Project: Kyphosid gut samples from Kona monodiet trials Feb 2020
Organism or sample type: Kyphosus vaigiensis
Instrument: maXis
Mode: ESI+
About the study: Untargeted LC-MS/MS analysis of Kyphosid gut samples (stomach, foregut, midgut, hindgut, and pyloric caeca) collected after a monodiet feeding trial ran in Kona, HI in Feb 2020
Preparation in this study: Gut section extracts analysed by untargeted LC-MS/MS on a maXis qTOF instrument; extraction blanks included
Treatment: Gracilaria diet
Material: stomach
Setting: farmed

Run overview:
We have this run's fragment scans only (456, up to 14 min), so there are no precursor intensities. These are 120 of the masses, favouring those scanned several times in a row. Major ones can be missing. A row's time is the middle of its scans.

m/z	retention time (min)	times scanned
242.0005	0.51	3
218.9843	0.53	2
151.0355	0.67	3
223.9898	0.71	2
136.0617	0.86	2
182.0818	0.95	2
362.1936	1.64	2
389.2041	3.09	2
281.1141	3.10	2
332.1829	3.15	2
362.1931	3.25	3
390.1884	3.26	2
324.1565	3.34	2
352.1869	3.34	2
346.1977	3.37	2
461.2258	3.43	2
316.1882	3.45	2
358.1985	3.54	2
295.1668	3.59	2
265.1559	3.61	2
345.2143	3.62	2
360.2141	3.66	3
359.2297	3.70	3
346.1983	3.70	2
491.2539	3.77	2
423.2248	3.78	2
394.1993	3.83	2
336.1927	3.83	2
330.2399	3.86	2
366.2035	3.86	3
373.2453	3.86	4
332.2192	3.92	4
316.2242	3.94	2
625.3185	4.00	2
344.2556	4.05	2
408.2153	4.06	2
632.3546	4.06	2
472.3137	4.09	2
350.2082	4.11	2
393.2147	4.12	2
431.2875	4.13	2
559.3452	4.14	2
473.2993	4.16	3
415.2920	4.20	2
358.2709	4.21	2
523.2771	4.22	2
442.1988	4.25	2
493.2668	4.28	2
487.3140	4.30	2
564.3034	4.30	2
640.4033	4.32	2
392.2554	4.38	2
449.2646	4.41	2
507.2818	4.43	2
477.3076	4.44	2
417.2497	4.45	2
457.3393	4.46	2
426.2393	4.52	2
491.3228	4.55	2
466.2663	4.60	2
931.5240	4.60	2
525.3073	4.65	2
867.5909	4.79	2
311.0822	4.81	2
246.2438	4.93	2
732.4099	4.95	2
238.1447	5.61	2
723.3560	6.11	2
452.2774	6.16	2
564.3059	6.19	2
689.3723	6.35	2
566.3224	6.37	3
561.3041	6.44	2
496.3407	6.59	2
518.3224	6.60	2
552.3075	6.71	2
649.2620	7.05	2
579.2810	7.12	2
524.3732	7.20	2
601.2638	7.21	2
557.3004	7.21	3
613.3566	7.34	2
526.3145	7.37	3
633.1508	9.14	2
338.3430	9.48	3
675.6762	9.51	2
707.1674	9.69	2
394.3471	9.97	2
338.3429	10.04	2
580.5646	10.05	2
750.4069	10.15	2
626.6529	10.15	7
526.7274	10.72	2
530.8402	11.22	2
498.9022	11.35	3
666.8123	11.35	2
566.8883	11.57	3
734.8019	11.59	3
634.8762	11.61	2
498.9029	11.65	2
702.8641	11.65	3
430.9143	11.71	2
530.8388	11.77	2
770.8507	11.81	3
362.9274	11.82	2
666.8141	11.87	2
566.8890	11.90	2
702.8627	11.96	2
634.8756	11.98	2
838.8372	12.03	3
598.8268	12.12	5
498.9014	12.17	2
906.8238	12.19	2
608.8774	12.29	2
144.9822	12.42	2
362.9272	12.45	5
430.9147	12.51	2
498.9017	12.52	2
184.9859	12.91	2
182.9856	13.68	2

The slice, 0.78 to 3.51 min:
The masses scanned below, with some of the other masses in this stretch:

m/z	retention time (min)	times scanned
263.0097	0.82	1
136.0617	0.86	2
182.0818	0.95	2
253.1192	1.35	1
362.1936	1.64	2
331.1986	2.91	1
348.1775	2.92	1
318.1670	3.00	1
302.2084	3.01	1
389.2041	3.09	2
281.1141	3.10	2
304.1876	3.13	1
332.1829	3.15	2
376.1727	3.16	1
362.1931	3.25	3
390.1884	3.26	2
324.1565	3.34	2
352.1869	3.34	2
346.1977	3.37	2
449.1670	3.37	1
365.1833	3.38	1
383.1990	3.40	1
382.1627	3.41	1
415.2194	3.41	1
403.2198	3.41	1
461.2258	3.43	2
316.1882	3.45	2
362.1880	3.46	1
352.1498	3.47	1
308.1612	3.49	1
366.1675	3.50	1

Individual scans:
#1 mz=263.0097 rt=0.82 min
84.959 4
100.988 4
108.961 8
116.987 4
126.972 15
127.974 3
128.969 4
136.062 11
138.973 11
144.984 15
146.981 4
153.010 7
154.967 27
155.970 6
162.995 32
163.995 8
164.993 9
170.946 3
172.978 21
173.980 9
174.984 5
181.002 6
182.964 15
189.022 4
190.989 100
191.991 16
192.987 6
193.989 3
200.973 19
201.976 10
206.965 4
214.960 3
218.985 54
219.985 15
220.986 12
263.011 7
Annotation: Likely inorganic or metal-containing ion.

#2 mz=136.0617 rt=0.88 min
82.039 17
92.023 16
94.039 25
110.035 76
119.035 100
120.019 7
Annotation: Ion formula C5H6N5+; adduct and structure open.
Peak assignments:
  m/z 119.035 C5H3N4+ loss of NH3
  m/z 94.039 C4H4N3+ loss of CH2N2
  m/z 92.023 C4H2N3+ loss of CH4N2
  m/z 82.039 C3H4N3+ loss of C2H2N2

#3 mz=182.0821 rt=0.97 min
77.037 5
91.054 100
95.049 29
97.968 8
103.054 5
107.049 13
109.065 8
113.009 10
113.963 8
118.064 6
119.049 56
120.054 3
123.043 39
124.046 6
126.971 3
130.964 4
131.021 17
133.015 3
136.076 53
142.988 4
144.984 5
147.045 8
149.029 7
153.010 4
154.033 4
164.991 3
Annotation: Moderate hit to Tyrosine, NC(Cc1ccc(O)cc1)C(=O)O; C9H11NO3 as [M+H]+. The formula is firmer than the structure. Ambiguous: 3-Hydroxyphenylalanine (NC(Cc1cccc(O)c1)C(=O)O) fits too.
Peak assignments:
  m/z 136.076 C8H10NO+ loss of CH2O2
  m/z 123.043 C7H7O2+ loss of C2H5NO
  m/z 119.049 C8H7O+ loss of CH5NO2
  m/z 107.049 C7H7O+ loss of C2H5NO2
  m/z 95.049 C6H7O+ loss of C3H5NO2
  m/z 91.054 C7H7+ loss of C2H5NO3

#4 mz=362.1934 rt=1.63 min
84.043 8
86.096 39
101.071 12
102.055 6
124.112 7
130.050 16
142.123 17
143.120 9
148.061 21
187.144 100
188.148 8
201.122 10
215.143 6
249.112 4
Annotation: Likely formula C15H27N3O7 ([M+H]+, ion C15H28N3O7+).
Peak assignments:
  m/z 249.112 C14H17O4+
  m/z 187.144 C9H19N2O2+
  m/z 148.061 C5H10NO4+
  m/z 142.123 C8H16NO+
  m/z 130.050 C5H8NO3+
  m/z 124.112 C8H14N+
  m/z 102.055 C4H8NO2+
  m/z 101.071 C4H9N2O+
  m/z 86.096 C5H12N+

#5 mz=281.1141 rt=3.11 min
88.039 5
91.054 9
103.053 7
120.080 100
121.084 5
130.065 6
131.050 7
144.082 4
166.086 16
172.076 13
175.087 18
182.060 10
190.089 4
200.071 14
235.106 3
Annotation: Neutral formula C13H16N2O5 ([M+H]+); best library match Asp-Phe, SMILES NC(CC(=O)O)C(O)=NC(Cc1ccccc1)C(=O)O.
Peak assignments:
  m/z 235.106 C12H15N2O3+ loss of CH2O2
  m/z 200.071 C12H10NO2+
  m/z 182.060 C12H8NO+
  m/z 175.087 C10H11N2O+
  m/z 172.076 C11H10NO+
  m/z 166.086 C9H12NO2+
  m/z 131.050 C9H7O+
  m/z 130.065 C9H8N+
  m/z 103.053 C8H7+
  m/z 91.054 C7H7+ benzyl/tropylium
  m/z 88.039 C3H6NO2+

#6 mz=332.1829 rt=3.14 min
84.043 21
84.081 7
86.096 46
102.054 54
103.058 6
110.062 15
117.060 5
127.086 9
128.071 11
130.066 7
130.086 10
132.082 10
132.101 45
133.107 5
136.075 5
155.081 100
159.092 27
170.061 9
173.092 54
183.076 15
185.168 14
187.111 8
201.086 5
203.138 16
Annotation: Likely formula C14H25N3O6 ([M+H]+, ion C14H26N3O6+).
Peak assignments:
  m/z 203.138 C9H19N2O3+
  m/z 201.086 C8H13N2O4+
  m/z 187.111 C13H15O+
  m/z 183.076 C8H11N2O3+
  m/z 173.092 C7H13N2O3+
  m/z 159.092 C10H11N2+
  m/z 155.081 C7H11N2O2+
  m/z 136.075 C8H10NO+
  m/z 132.101 C6H14NO2+
  m/z 130.086 C6H12NO2+
  m/z 130.066 C9H8N+
  m/z 128.071 C6H10NO2+
  m/z 127.086 C6H11N2O+
  m/z 102.054 C4H8NO2+
  m/z 86.096 C5H12N+
  m/z 84.081 C5H10N+
Possible structures for C14H25N3O6 [M+H]+ (probability):
  Glu-Ala-Leu, CC(C)CC(NC(=O)C(C)NC(=O)C(N)CCC(=O)O)C(=O)O (8%)
  Glu-Ala-Ile, CCC(C)C(NC(=O)C(C)NC(=O)C(N)CCC(=O)O)C(=O)O (4%)
  other (88%)

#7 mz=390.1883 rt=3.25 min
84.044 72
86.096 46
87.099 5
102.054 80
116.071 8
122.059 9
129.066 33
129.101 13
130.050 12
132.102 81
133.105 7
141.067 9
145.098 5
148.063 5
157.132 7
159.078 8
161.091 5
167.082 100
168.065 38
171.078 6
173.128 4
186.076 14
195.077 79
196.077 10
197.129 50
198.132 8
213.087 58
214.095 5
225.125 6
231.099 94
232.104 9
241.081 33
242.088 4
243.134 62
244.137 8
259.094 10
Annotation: [M+H]+ of C16H27N3O8; a weak lead is Glu-Glu-Ile, CCC(C)C(NC(=O)C(CCC(=O)O)NC(=O)C(N)CCC(=O)O)C(=O)O or something close to it.
Peak assignments:
  m/z 259.094 C13H13N3O3+•
  m/z 243.134 C11H19N2O4+
  m/z 242.088 C7H16NO8+
  m/z 241.081 C10H13N2O5+
  m/z 231.099 C9H15N2O5+
  m/z 213.087 C9H13N2O4+
  m/z 197.129 C10H17N2O2+
  m/z 195.077 C9H11N2O3+
  m/z 186.076 C8H12NO4+
  m/z 173.128 C8H17N2O2+
  m/z 168.065 C8H10NO3+
  m/z 167.082 C8H11N2O2+
  m/z 161.091 C6H13N2O3+
  m/z 157.132 C8H17N2O+
  m/z 145.098 C6H13N2O2+
  m/z 132.102 C6H14NO2+
  m/z 130.050 C5H8NO3+
  m/z 129.066 C5H9N2O2+
  m/z 122.059 C7H8NO+
  m/z 116.071 C5H10NO2+
  m/z 102.054 C4H8NO2+
  m/z 86.096 C5H12N+
  m/z 84.044 C4H6NO+

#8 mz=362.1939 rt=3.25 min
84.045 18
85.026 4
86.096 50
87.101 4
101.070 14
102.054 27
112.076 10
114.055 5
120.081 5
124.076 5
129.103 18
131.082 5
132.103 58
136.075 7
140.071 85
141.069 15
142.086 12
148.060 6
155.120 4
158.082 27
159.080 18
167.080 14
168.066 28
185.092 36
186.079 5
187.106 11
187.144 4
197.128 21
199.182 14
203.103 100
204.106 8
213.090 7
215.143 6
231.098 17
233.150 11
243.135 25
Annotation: Likely formula C15H27N3O7 ([M+H]+, ion C15H28N3O7+).
Peak assignments:
  m/z 243.135 C14H17N3O+•
  m/z 233.150 C10H21N2O4+
  m/z 231.098 C9H15N2O5+
  m/z 213.090 C14H13O2+
  m/z 203.103 C8H15N2O4+
  m/z 197.128 C10H17N2O2+
  m/z 187.144 C9H19N2O2+
  m/z 185.092 C8H13N2O3+
  m/z 168.066 C8H10NO3+
  m/z 159.080 C11H11O+
  m/z 158.082 C7H12NO3+
  m/z 148.060 C5H10NO4+
  m/z 142.086 C7H12NO2+
  m/z 140.071 C7H10NO2+
  m/z 136.075 C8H10NO+
  m/z 132.103 C6H14NO2+
  m/z 131.082 C5H11N2O2+
  m/z 124.076 C7H10NO+
  m/z 114.055 C5H8NO2+
  m/z 112.076 C6H10NO+
  m/z 102.054 C4H8NO2+
  m/z 86.096 C5H12N+
  m/z 84.045 C4H6NO+
Possible structures for C15H27N3O7 [M+H]+ (probability):
  Glu-Thr-Leu, CC(C)CC(NC(=O)C(NC(=O)C(N)CCC(=O)O)C(C)O)C(=O)O (7%)
  Glu-Thr-Ile, CCC(C)C(NC(=O)C(NC(=O)C(N)CCC(=O)O)C(C)O)C(=O)O (4%)
  other (89%)

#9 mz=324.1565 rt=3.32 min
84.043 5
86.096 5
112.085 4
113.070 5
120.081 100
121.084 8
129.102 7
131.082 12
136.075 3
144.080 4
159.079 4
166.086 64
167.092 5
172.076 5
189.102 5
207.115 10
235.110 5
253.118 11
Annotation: [M+H]+ of C15H21N3O5; probably Ala-Ser-Phe, CC(N)C(=O)NC(CO)C(=O)NC(Cc1ccccc1)C(=O)O or a near isomer.
Peak assignments:
  m/z 253.118 C12H17N2O4+ loss of C3H5NO
  m/z 189.102 C11H13N2O+
  m/z 172.076 C11H10NO+
  m/z 166.086 C9H12NO2+
  m/z 144.080 C10H10N+
  m/z 131.082 C5H11N2O2+
  m/z 113.070 C5H9N2O+
  m/z 86.096 C5H12N+

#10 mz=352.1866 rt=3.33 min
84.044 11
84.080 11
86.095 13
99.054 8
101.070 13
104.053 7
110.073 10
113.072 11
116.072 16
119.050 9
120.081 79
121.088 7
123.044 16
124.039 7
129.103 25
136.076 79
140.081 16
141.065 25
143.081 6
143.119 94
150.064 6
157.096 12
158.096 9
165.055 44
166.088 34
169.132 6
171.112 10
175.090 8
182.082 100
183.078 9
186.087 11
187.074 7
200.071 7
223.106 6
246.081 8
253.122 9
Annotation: Likely formula C17H25N3O5 ([M+H]+, ion C17H26N3O5+).
Peak assignments:
  m/z 186.087 C7H12N3O3+
  m/z 182.082 C9H12NO3+
  m/z 171.112 C8H15N2O2+
  m/z 169.132 C9H17N2O+
  m/z 165.055 C9H9O3+
  m/z 158.096 C11H12N+
  m/z 157.096 C7H13N2O2+
  m/z 143.119 C7H15N2O+
  m/z 143.081 C6H11N2O2+
  m/z 141.065 C6H9N2O2+
  m/z 140.081 C6H10N3O+
  m/z 136.076 C8H10NO+
  m/z 124.039 C6H6NO2+
  m/z 123.044 C7H7O2+
  m/z 119.050 C8H7O+
  m/z 113.072 C5H9N2O+
  m/z 101.070 C4H9N2O+
  m/z 84.080 C5H10N+
  m/z 84.044 C4H6NO+

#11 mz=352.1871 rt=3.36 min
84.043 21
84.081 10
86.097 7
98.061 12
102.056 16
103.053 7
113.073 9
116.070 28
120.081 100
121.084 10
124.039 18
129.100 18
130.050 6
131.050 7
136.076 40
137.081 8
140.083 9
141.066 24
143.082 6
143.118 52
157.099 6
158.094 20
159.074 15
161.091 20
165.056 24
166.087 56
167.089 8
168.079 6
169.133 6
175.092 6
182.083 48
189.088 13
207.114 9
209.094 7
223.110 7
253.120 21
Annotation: Ion formula probably C17H26N3O5+.
Peak assignments:
  m/z 253.120 C15H15N3O+•
  m/z 207.114 C11H15N2O2+
  m/z 189.088 C7H13N2O4+
  m/z 182.083 C12H10N2+•
  m/z 169.133 C9H17N2O+
  m/z 166.087 C9H12NO2+
  m/z 161.091 C6H13N2O3+
  m/z 143.118 C7H15N2O+
  m/z 143.082 C6H11N2O2+
  m/z 141.066 C6H9N2O2+
  m/z 136.076 C8H10NO+
  m/z 130.050 C5H8NO3+
  m/z 124.039 C6H6NO2+
  m/z 116.070 C5H10NO2+
  m/z 102.056 C4H8NO2+
  m/z 98.061 C5H8NO+
  m/z 86.097 C5H12N+
  m/z 84.081 C5H10N+
Possible structures for C17H25N3O5 [M+H]+ (probability):
  Gly-Leu-Tyr, CC(C)CC(NC(=O)CN)C(=O)NC(Cc1ccc(O)cc1)C(=O)O (32%)
  Gly-Ile-Tyr, CCC(C)C(NC(=O)CN)C(=O)NC(Cc1ccc(O)cc1)C(=O)O (5%)
  other (63%)

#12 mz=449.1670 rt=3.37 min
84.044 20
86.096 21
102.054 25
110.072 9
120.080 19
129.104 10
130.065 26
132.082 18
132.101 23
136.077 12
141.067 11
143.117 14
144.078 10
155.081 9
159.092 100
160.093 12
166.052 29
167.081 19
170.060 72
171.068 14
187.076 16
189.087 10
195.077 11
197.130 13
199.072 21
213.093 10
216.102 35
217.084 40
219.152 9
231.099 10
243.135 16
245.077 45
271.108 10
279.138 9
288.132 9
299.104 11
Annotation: By mass alone: 159.092 C10H11N2+, 136.077 C8H10NO+, 130.065 C9H8N+, 102.054 C4H8NO2+, 86.096 C5H12N+, 84.044 C4H6NO+. Commonly read as 159.092 (tryptophan immonium), 130.065 (indole methylene), 86.096 (leucine or isoleucine immonium), though other structures fit.

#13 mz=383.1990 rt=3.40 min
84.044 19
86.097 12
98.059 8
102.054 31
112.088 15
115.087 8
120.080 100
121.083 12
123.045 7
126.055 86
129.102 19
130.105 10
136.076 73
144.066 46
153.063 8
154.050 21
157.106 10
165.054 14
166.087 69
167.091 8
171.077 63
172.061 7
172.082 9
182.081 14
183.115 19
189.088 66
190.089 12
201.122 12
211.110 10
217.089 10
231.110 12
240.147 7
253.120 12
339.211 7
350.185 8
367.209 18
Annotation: By mass alone: 166.087 C9H12NO2+, 144.066 C6H10NO3+, 136.076 C8H10NO+, 123.045 C7H7O2+, 115.087 C5H11N2O+, 102.054 C4H8NO2+, 86.097 C5H12N+, 84.044 C4H6NO+. Commonly read as 136.076 (tyrosine immonium), 84.044 (glutamate or glutamine fragment), though other structures fit.

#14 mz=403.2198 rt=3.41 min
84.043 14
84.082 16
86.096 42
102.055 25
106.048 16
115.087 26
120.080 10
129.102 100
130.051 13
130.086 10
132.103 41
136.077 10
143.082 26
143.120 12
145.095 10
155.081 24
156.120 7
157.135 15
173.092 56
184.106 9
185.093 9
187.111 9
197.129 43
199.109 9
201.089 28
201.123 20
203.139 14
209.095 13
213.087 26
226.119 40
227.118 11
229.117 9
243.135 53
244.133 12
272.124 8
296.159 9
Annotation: By mass alone: 132.103 C6H14NO2+, 130.051 C5H8NO3+, 115.087 C5H11N2O+, 102.055 C4H8NO2+, 86.096 C5H12N+, 84.082 C5H10N+. Commonly read as 86.096 (leucine or isoleucine immonium), 84.082 (lysine or pipecolate immonium), though other structures fit.

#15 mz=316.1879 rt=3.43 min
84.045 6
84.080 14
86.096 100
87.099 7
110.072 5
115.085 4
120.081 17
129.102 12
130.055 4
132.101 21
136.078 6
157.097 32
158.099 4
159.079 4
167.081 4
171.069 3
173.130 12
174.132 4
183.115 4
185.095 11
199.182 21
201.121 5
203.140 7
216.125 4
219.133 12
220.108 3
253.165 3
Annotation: Likely formula C14H25N3O5 ([M+H]+, ion C14H26N3O5+).
Peak assignments:
  m/z 219.133 C9H19N2O4+ loss of C5H7NO
  m/z 203.140 C9H19N2O3+
  m/z 185.095 C11H11N3+•
  m/z 167.081 C8H11N2O2+
  m/z 157.097 C7H13N2O2+
  m/z 132.101 C6H14NO2+
  m/z 110.072 C5H8N3+
  m/z 86.096 C5H12N+
  m/z 84.080 C5H10N+
  m/z 84.045 C4H6NO+

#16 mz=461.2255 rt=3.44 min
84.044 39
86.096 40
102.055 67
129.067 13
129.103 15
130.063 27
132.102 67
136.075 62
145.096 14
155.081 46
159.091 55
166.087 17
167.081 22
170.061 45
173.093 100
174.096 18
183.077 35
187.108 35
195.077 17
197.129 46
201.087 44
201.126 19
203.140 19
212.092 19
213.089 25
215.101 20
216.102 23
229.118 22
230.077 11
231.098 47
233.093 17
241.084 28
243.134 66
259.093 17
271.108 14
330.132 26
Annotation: Likely formula C19H32N4O9 ([M+H]+, ion C19H33N4O9+).
Peak assignments:
  m/z 330.132 C18H20NO5+
  m/z 259.093 C10H15N2O6+
  m/z 243.134 C11H19N2O4+
  m/z 241.084 C13H11N3O2+•
  m/z 233.093 C12H13N2O3+
  m/z 231.098 C9H15N2O5+
  m/z 230.077 C8H12N3O5+
  m/z 229.118 C10H17N2O4+
  m/z 216.102 C13H14NO2+
  m/z 215.101 C9H15N2O4+
  m/z 213.089 C12H11N3O+•
  m/z 212.092 C10H14NO4+
  m/z 203.140 C9H19N2O3+
  m/z 201.126 C12H15N3+•
  m/z 201.087 C8H13N2O4+
  m/z 197.129 C10H17N2O2+
  m/z 195.077 C9H11N2O3+
  m/z 187.108 C8H15N2O3+
  m/z 183.077 C8H11N2O3+
  m/z 173.093 C7H13N2O3+
  m/z 170.061 C11H8NO+
  m/z 167.081 C8H11N2O2+
  m/z 166.087 C9H12NO2+
  m/z 159.091 C10H11N2+
  m/z 155.081 C7H11N2O2+
  m/z 145.096 C6H13N2O2+
  m/z 136.075 C8H10NO+
  m/z 132.102 C6H14NO2+
  m/z 129.067 C5H9N2O2+
  m/z 102.055 C4H8NO2+
  m/z 86.096 C5H12N+
  m/z 84.044 C4H6NO+

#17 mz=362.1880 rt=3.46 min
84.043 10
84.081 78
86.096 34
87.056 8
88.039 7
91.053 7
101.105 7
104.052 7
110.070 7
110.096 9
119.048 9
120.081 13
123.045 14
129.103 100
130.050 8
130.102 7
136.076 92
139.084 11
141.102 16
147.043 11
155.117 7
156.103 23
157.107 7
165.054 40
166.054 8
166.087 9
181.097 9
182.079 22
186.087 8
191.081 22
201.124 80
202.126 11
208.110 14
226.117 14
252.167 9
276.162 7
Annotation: By mass alone: 136.076 C8H10NO+, 130.050 C5H8NO3+, 110.096 C7H12N+, 88.039 C3H6NO2+, 87.056 C3H7N2O+, 86.096 C5H12N+, 84.081 C5H10N+. Commonly read as 136.076 (tyrosine immonium), 86.096 (leucine or isoleucine immonium), 84.081 (lysine or pipecolate immonium), though other structures fit.

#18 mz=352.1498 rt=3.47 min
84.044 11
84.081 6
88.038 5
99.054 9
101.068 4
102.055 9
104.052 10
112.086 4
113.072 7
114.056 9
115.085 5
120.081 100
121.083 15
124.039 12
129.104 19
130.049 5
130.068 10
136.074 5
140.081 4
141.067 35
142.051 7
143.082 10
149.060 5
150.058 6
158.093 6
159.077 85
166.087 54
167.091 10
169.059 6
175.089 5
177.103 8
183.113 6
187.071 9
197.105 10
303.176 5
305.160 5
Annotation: [M+H]+ of C16H21N3O6; probably Asp-Ala-Phe, CC(NC(=O)C(N)CC(=O)O)C(=O)NC(Cc1ccccc1)C(=O)O or a near isomer.
Peak assignments:
  m/z 197.105 C10H15NO3+•
  m/z 187.071 C7H11N2O4+
  m/z 183.113 C9H15N2O2+
  m/z 177.103 C10H13N2O+
  m/z 166.087 C9H12NO2+
  m/z 159.077 C6H11N2O3+
  m/z 158.093 C6H12N3O2+
  m/z 149.060 C9H9O2+
  m/z 143.082 C6H11N2O2+
  m/z 141.067 C6H9N2O2+
  m/z 140.081 C6H10N3O+
  m/z 130.049 C5H8NO3+
  m/z 124.039 C6H6NO2+
  m/z 112.086 C5H10N3+
  m/z 102.055 C4H8NO2+
  m/z 99.054 C4H7N2O+
  m/z 84.081 C5H10N+
  m/z 84.044 C4H6NO+

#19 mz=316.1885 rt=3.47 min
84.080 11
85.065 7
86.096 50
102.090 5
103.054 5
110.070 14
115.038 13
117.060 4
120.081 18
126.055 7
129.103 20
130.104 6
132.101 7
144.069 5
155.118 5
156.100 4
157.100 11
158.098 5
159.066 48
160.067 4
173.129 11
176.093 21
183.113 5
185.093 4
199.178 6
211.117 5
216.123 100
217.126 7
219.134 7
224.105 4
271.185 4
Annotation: Likely formula C14H25N3O5 ([M+H]+, ion C14H26N3O5+). This scan alone may not settle the call.
Peak assignments:
  m/z 219.134 C9H19N2O4+ loss of C5H7NO
  m/z 216.123 C10H18NO4+
  m/z 183.113 C9H15N2O2+
  m/z 173.129 C8H17N2O2+
  m/z 155.118 C8H15N2O+
  m/z 132.101 C6H14NO2+
  m/z 126.055 C6H8NO2+
  m/z 115.038 C5H7O3+
  m/z 110.070 C5H8N3+
  m/z 103.054 C8H7+
  m/z 102.090 C5H12NO+
  m/z 86.096 C5H12N+
  m/z 85.065 C5H9O+
  m/z 84.080 C5H10N+

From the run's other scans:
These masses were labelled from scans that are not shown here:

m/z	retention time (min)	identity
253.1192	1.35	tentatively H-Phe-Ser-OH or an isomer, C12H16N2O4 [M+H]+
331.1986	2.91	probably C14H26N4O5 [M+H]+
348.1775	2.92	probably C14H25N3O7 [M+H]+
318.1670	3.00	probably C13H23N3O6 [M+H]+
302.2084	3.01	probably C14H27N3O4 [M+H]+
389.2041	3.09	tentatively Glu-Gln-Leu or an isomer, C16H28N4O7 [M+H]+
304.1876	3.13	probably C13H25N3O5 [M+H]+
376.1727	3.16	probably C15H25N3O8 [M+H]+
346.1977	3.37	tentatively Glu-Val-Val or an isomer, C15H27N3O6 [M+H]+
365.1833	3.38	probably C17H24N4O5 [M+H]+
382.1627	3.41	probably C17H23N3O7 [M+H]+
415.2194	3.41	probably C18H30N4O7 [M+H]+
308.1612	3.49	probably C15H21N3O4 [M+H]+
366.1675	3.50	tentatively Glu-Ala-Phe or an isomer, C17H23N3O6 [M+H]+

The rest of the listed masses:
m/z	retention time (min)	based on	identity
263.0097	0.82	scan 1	probably an inorganic or metal-containing ion
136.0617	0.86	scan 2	C5H6N5+
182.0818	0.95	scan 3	tentatively Tyrosine or an isomer, C9H11NO3 [M+H]+
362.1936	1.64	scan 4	probably C15H27N3O7 [M+H]+
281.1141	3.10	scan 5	putatively Asp-Phe, C13H16N2O5 [M+H]+
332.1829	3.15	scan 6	probably C14H25N3O6 [M+H]+
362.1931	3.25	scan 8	probably C15H27N3O7 [M+H]+
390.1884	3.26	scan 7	tentatively Glu-Glu-Ile or an isomer, C16H27N3O8 [M+H]+
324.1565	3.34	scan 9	likely Ala-Ser-Phe or an isomer, C15H21N3O5 [M+H]+
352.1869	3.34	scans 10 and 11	probably C17H25N3O5 [M+H]+
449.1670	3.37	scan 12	unknown
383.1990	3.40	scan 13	unknown
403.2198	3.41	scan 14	unknown
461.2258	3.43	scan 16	probably C19H32N4O9 [M+H]+
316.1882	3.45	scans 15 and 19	probably C14H25N3O5 [M+H]+
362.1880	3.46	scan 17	unknown
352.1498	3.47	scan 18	likely Asp-Ala-Phe or an isomer, C16H21N3O6 [M+H]+